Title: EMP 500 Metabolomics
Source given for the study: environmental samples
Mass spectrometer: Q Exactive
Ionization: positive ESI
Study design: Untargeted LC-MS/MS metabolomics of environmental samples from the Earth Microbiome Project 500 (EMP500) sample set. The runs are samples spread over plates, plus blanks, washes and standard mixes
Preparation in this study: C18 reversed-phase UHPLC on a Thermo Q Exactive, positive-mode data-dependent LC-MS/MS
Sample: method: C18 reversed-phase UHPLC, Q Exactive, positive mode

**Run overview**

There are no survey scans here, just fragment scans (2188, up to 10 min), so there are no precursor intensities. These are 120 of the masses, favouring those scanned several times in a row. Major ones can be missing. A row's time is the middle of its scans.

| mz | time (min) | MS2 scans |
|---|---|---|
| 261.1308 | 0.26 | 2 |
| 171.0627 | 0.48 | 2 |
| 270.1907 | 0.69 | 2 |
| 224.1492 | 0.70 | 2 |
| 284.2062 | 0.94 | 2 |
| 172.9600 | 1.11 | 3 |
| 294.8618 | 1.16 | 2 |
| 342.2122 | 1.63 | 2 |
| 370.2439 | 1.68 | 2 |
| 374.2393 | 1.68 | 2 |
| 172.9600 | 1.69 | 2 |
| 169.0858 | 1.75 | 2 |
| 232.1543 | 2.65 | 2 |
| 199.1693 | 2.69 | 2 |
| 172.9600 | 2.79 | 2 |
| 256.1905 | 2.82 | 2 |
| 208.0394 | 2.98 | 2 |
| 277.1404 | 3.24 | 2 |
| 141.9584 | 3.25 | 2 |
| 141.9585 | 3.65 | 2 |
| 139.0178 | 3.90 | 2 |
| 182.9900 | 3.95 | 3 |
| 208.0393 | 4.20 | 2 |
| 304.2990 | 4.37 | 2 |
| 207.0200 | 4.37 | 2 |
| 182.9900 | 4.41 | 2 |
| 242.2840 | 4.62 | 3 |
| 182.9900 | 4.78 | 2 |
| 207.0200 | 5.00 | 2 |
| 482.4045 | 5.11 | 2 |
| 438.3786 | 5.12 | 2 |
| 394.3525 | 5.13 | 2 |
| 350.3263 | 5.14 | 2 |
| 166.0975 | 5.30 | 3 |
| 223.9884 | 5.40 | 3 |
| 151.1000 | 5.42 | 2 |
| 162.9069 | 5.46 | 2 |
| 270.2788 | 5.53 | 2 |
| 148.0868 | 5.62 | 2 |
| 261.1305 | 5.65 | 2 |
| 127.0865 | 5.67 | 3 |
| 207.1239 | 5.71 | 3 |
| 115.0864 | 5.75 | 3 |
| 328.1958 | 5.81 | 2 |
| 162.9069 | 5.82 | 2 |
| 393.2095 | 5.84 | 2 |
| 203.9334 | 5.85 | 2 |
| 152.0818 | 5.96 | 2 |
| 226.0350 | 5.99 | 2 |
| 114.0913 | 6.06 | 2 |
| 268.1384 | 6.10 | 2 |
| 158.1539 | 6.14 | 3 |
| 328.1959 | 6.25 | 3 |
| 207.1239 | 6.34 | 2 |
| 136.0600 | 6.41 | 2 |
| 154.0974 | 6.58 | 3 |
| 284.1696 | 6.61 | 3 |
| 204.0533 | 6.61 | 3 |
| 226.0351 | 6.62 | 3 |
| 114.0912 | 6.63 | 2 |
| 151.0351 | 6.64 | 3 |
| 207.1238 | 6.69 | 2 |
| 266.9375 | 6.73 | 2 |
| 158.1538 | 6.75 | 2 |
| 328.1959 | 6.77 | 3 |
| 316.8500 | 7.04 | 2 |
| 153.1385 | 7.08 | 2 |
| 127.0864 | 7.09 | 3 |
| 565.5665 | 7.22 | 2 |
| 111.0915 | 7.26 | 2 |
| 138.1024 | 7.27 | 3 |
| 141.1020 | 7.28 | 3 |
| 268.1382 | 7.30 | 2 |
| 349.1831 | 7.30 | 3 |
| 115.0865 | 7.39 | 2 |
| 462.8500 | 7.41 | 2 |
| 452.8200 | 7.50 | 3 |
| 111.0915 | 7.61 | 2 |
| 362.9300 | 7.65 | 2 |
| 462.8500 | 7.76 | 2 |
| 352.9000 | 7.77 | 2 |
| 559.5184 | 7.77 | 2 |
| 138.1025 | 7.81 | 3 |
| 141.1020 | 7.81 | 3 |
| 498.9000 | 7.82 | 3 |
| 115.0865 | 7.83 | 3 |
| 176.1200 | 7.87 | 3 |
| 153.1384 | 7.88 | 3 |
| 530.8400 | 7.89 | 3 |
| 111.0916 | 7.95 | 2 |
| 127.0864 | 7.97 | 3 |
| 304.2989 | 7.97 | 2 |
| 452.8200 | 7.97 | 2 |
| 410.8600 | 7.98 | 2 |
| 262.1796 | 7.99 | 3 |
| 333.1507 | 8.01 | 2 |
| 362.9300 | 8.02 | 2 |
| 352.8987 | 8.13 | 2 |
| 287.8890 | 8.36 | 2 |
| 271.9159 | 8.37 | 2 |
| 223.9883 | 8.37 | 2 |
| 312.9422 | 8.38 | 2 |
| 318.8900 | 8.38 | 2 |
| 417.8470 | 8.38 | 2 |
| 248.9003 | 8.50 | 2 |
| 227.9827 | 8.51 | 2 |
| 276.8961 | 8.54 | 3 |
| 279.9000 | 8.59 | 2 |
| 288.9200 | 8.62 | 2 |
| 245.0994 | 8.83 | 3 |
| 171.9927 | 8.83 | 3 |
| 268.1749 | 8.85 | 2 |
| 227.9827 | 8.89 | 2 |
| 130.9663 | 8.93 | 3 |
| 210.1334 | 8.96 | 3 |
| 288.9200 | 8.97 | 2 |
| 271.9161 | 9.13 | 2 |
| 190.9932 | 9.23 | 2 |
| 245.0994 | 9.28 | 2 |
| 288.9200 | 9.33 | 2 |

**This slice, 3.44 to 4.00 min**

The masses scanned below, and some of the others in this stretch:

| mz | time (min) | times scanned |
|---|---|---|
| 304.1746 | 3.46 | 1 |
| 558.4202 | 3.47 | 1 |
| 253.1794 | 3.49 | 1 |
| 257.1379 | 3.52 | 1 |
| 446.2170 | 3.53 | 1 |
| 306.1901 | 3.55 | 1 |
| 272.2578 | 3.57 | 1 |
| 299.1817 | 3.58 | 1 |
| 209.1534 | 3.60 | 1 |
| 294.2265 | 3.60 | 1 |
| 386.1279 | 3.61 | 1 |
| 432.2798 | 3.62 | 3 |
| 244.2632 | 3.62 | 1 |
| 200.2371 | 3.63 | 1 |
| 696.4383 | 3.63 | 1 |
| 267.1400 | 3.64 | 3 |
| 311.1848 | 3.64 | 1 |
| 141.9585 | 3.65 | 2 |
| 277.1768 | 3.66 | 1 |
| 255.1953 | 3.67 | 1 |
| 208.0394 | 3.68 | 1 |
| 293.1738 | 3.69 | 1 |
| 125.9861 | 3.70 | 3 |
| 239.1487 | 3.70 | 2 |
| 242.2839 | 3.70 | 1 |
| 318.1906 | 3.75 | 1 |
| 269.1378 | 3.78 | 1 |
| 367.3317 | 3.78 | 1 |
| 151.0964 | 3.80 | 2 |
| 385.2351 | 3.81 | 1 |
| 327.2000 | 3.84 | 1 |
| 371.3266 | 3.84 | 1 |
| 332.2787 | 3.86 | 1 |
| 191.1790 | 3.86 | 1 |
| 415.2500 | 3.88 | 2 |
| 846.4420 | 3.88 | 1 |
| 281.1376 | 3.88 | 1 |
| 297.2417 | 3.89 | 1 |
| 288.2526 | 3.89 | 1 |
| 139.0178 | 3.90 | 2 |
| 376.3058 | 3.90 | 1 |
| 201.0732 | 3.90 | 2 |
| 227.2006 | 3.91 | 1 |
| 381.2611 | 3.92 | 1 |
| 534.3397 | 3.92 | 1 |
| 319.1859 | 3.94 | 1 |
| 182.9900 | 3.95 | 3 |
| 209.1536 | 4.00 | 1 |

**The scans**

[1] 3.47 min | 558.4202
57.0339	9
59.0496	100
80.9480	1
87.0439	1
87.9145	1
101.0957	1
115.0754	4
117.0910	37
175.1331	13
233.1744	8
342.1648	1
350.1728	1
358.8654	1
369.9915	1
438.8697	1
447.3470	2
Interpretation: PPG (9), CC(O)COC(C)COC(C)COC(C)COC(C)COC(C)COC(C)COC(C)COC(C)CO; C27H56O10, [M+NH4]+. No standard was run.
Candidates for C27H56O10 [M+NH4]+, with the chance of each:
PPG (9), CC(O)COC(C)COC(C)COC(C)COC(C)COC(C)COC(C)COC(C)COC(C)CO: 97%
none of these: 3%

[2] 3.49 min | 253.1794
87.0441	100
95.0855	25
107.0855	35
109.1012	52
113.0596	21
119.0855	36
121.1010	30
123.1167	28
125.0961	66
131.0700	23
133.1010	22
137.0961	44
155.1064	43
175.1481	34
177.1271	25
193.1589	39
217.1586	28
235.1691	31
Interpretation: The ion is C15H25O3+.

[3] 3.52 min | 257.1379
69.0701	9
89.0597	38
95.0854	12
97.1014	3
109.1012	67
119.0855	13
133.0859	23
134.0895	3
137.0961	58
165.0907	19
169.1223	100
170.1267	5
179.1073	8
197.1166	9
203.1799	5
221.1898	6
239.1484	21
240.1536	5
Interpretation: Losses from the precursor: C6H10O5 to 95.0854. Likely formula C13H20O5 ([M+H]+, ion C13H21O5+).

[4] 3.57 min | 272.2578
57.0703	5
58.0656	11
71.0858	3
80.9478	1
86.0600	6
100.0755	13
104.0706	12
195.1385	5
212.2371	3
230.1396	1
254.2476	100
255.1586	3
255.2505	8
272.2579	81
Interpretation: Likely formula C16H33NO2 ([M+H]+, ion C16H34NO2+).
Candidates for C16H33NO2 [M+H]+, with the chance of each:
CCCCCCCCCCCCN1CCOC(O)C1 (in silico): 11%
none of these: 89%

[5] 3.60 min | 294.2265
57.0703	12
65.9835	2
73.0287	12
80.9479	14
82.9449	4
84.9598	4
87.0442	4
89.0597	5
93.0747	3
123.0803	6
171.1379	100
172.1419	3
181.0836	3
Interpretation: The ion is C14H32NO5+. Much of the strong signal is not assigned to this ion.

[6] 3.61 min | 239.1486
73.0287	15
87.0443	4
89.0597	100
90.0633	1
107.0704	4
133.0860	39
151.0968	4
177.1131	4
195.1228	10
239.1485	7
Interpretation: The ion is C10H23O6+.

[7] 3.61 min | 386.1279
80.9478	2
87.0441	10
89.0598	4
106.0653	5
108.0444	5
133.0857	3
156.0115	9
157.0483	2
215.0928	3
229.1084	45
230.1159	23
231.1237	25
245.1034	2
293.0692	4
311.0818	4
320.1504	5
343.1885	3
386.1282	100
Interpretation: Likely formula C18H19N5O3S ([M+H]+, ion C18H20N5O3S+).

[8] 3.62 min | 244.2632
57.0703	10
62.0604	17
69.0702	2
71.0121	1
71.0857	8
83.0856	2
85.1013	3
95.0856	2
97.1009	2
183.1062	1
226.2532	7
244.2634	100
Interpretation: Likely formula C15H33NO ([M+H]+, ion C15H34NO+).
Candidates for C15H33NO [M+H]+, with the chance of each:
2-(tridecan-2-ylamino)ethanol, CCCCCCCCCCCC(C)NCCO: 15%
none of these: 85%

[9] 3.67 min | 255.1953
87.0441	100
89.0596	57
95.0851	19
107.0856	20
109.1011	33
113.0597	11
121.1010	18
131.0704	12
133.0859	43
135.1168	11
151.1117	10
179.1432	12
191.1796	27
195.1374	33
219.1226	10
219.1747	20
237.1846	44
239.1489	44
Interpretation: The ion is C15H27O3+.

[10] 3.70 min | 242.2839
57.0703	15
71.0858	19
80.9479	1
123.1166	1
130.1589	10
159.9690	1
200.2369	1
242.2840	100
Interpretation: The ion is C16H36N+.

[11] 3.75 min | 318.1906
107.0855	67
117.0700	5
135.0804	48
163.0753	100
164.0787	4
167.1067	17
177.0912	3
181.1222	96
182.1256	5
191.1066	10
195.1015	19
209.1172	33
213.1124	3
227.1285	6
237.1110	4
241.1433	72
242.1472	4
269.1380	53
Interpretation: Likely formula C15H24O6 ([M+NH4]+, ion C15H28NO6+).

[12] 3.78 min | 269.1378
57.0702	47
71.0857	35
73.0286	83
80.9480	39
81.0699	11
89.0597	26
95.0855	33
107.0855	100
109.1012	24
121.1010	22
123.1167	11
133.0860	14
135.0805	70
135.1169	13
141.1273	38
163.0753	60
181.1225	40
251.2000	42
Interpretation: Losses from the precursor: C6H10O5 to 107.0855. Best ion formula, uncertain: C14H21O5+.

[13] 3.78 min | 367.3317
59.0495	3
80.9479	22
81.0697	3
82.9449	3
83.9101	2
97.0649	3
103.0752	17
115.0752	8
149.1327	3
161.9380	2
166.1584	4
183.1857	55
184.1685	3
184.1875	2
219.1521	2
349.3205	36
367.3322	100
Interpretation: Losses from the precursor: H2O to 349.3205. Best ion formula, uncertain: C22H43N2O2+.

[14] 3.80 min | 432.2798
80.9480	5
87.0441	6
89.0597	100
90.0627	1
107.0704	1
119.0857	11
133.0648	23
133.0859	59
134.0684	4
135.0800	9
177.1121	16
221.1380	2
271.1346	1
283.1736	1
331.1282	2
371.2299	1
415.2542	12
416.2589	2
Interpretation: Losses from the precursor: NH3 to 415.2542. Likely Nonaethylene glycol, OCCOCCOCCOCCOCCOCCOCCOCCOCCO (C18H38O10, [M+NH4]+).
Candidates for C18H38O10 [M+NH4]+, with the chance of each:
Nonaethylene glycol, OCCOCCOCCOCCOCCOCCOCCOCCOCCO: 85%
none of these: 15%

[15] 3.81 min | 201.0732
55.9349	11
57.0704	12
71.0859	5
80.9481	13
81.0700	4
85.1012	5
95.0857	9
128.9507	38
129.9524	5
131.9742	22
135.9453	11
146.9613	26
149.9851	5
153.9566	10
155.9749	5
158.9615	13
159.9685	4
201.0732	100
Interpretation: Reads as inorganic or metal-containing ion.

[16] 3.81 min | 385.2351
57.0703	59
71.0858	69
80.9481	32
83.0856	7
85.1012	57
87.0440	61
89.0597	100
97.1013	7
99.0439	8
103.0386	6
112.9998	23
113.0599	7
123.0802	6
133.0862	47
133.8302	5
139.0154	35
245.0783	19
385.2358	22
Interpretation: Best ion formula, uncertain: C22H34NaO4+. A better scan would help confirm this.

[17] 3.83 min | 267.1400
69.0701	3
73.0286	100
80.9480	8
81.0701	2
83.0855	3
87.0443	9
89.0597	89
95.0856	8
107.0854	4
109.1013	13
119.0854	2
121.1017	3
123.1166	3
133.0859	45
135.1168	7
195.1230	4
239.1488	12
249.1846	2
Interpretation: Fragments with one fitting formula: 109.1013 C8H13+, 95.0856 C7H11+, 89.0597 C4H9O2+, 87.0443 C4H7O2+, 73.0286 C3H5O2+. No formula scored well. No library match.

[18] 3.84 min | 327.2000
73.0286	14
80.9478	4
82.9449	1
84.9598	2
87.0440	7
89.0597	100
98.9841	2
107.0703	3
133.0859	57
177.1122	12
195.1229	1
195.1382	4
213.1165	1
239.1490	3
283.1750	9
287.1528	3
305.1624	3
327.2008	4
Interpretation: Likely heptaethylene glycol, OCCOCCOCCOCCOCCOCCOCCO (C14H30O8, [M+H]+).
Candidates for C14H30O8 [M+H]+, with the chance of each:
heptaethylene glycol, OCCOCCOCCOCCOCCOCCOCCO: 74%
none of these: 26%

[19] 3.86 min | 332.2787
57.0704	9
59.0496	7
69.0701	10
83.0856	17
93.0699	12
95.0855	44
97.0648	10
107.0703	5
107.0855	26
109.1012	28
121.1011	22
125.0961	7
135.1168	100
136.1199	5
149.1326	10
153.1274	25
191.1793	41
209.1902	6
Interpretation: Likely formula C18H34O4 ([M+NH4]+, ion C18H38NO4+).
Candidates for C18H34O4 [M+NH4]+, with the chance of each:
CC(C)CC(C)(C#CC(C)(CC(C)C)OCCO)OCCO: 29%
none of these: 71%

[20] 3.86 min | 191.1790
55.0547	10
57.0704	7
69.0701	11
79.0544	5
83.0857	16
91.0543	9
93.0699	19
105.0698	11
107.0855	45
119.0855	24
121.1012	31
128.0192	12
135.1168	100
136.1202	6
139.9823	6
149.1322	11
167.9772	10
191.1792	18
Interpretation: The ion is C14H23+. Possibly formed in the source.

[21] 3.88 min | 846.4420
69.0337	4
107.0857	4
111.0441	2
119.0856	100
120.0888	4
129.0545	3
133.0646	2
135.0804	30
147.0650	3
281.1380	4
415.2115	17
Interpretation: Best ion formula, uncertain: C48H64NO12+. This ion alone may not settle the call.

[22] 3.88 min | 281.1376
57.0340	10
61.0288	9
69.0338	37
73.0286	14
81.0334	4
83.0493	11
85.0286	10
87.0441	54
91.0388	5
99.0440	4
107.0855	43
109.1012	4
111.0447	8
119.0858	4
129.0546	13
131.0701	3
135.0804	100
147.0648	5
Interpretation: The ion is C15H21O5+.
Candidates for C15H22O6 [M+H-H2O]+, with the chance of each:
Cc1ccc(C2OC(CO)C(O)C(C(O)CO)O2)cc1C: 27%
Cc1ccc(C2OCC(O)C(C(O)C(O)CO)O2)cc1C: 9%
Cc1ccc(C2OCC(O)C(C(O)C(O)CO)O2)c(C)c1: 7%
none of these: 57%

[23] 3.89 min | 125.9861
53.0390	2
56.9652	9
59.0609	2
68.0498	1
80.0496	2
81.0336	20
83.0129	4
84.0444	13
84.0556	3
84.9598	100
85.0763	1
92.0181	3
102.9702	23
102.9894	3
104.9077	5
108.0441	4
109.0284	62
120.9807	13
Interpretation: Reads as inorganic or metal-containing ion.

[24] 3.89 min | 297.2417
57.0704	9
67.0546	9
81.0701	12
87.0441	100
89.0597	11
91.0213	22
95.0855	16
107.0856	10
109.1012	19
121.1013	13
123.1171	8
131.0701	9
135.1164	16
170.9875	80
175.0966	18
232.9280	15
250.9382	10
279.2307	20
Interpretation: Losses from the precursor: H2O to 279.2307. Best ion formula, uncertain: C18H33O3+.

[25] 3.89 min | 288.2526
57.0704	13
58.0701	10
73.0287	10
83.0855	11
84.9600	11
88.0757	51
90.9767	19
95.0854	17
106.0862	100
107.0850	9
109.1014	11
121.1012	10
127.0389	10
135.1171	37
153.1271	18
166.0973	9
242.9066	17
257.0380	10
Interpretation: Likely formula C16H33NO3 ([M+H]+, ion C16H34NO3+).
Candidates for C16H33NO3 [M+H]+, with the chance of each:
Lauryl diethanolamide, CCCCCCCCCCCC(=O)N(CCO)CCO: 43%
N-[2-(2-hydroxyethoxy)ethyl]dodecanamide, CCCCCCCCCCCC(=O)NCCOCCO: 4%
none of these: 53%

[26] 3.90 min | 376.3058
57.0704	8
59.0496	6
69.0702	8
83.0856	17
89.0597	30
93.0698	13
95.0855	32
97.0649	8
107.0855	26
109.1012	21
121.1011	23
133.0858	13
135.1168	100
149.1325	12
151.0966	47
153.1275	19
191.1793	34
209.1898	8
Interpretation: Likely formula C20H38O5 ([M+NH4]+, ion C20H42NO5+).

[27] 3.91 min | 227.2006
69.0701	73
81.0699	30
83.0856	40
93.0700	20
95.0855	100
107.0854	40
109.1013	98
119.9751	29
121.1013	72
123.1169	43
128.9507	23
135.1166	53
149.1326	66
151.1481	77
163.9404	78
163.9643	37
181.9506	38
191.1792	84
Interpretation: Likely formula C14H26O2 ([M+H]+, ion C14H27O2+).

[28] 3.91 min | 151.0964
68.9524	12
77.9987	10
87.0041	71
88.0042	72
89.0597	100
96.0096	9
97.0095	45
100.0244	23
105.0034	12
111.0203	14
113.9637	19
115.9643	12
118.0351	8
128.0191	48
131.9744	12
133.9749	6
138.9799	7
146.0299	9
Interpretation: Likely Triethylene glycol, OCCOCCOCCO (C6H14O4, [M+H]+). Much of the strong signal is not assigned to this ion.

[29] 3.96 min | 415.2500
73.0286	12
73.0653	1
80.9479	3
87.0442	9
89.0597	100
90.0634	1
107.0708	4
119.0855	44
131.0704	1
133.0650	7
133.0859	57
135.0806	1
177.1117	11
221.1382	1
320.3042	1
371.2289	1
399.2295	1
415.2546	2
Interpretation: Fragments with one fitting formula: 119.0855 C9H11+, 89.0597 C4H9O2+, 87.0442 C4H7O2+, 73.0286 C3H5O2+. Ranked ion formulas (unconfirmed): C25H35O5+ 0.26; C22H39O5S+ 0.10. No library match.

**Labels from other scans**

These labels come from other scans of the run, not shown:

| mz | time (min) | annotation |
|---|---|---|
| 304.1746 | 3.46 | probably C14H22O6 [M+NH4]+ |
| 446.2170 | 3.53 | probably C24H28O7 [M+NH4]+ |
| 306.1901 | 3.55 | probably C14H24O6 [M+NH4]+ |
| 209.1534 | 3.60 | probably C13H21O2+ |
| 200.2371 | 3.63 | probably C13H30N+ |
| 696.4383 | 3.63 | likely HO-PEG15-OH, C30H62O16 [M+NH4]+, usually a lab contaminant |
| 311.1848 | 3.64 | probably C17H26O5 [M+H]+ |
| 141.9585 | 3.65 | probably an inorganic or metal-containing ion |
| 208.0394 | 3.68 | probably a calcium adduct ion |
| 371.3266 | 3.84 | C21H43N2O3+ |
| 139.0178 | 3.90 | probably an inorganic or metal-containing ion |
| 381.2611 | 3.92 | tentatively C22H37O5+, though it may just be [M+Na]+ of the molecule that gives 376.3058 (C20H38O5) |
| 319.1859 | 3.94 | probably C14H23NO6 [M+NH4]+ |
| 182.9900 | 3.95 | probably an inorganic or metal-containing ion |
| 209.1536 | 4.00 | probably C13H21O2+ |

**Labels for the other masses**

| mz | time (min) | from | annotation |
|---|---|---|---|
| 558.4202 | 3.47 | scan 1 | PPG (9), C27H56O10 [M+NH4]+, usually a lab contaminant |
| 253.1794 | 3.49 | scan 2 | C15H25O3+ |
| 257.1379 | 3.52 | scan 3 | probably C13H20O5 [M+H]+ |
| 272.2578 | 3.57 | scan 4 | probably C16H33NO2 [M+H]+ |
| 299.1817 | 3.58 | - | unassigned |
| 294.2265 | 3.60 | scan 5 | probably C14H32NO5+ (the spectrum may be mixed) |
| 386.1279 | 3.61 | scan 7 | probably C18H19N5O3S [M+H]+ |
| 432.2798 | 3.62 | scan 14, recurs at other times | likely Nonaethylene glycol, C18H38O10 [M+NH4]+, usually a lab contaminant (perhaps background, or a peak's tail) |
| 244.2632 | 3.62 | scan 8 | probably C15H33NO [M+H]+ |
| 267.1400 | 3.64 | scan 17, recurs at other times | unassigned (perhaps background, or a peak's tail) |
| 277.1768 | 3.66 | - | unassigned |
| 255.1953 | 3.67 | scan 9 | C15H27O3+ |
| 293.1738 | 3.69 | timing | probably [M+H-H2O]+ of the molecule that gives 311.1848 (C17H26O5) |
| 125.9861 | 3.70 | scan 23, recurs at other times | probably an inorganic or metal-containing ion (perhaps background, or a peak's tail) |
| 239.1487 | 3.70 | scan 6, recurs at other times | C10H23O6+ (perhaps background, or a peak's tail) |
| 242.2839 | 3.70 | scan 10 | C16H36N+ |
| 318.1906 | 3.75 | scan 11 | probably C15H24O6 [M+NH4]+ |
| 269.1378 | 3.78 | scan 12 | tentatively C14H21O5+ |
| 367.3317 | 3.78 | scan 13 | tentatively C22H43N2O2+ |
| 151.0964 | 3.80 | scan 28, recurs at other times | likely Triethylene glycol, C6H14O4 [M+H]+ (the spectrum may be mixed), usually a lab contaminant (perhaps background, or a peak's tail) |
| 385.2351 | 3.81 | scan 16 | tentatively C22H34NaO4+ |
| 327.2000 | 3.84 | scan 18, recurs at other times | likely heptaethylene glycol, C14H30O8 [M+H]+, usually a lab contaminant (perhaps background, or a peak's tail) |
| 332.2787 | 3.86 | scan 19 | probably C18H34O4 [M+NH4]+ |
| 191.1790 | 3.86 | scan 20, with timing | probably [M+H-2H2O]+ of the molecule that gives 227.2006 (C14H26O2) |
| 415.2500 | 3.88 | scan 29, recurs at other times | unassigned (perhaps background, or a peak's tail) |
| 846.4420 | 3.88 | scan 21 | tentatively C48H64NO12+ |
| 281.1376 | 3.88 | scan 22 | C15H21O5+ |
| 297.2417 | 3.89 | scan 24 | tentatively C18H33O3+ |
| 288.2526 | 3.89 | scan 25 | probably C16H33NO3 [M+H]+ |
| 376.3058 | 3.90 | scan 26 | probably C20H38O5 [M+NH4]+ |
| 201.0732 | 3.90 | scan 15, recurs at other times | probably an inorganic or metal-containing ion (perhaps background, or a peak's tail) |
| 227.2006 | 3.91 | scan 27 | probably C14H26O2 [M+H]+ |
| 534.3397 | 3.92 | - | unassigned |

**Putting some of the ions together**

- At 3.64 min, 2 masses probably come from one molecule, C17H26O5: 311.1848 [M+H]+ and 293.1738 [M+H-H2O]+.
- At 3.91 min, 2 masses probably come from one molecule, C14H26O2: 227.2006 [M+H]+ and 191.1790 [M+H-2H2O]+.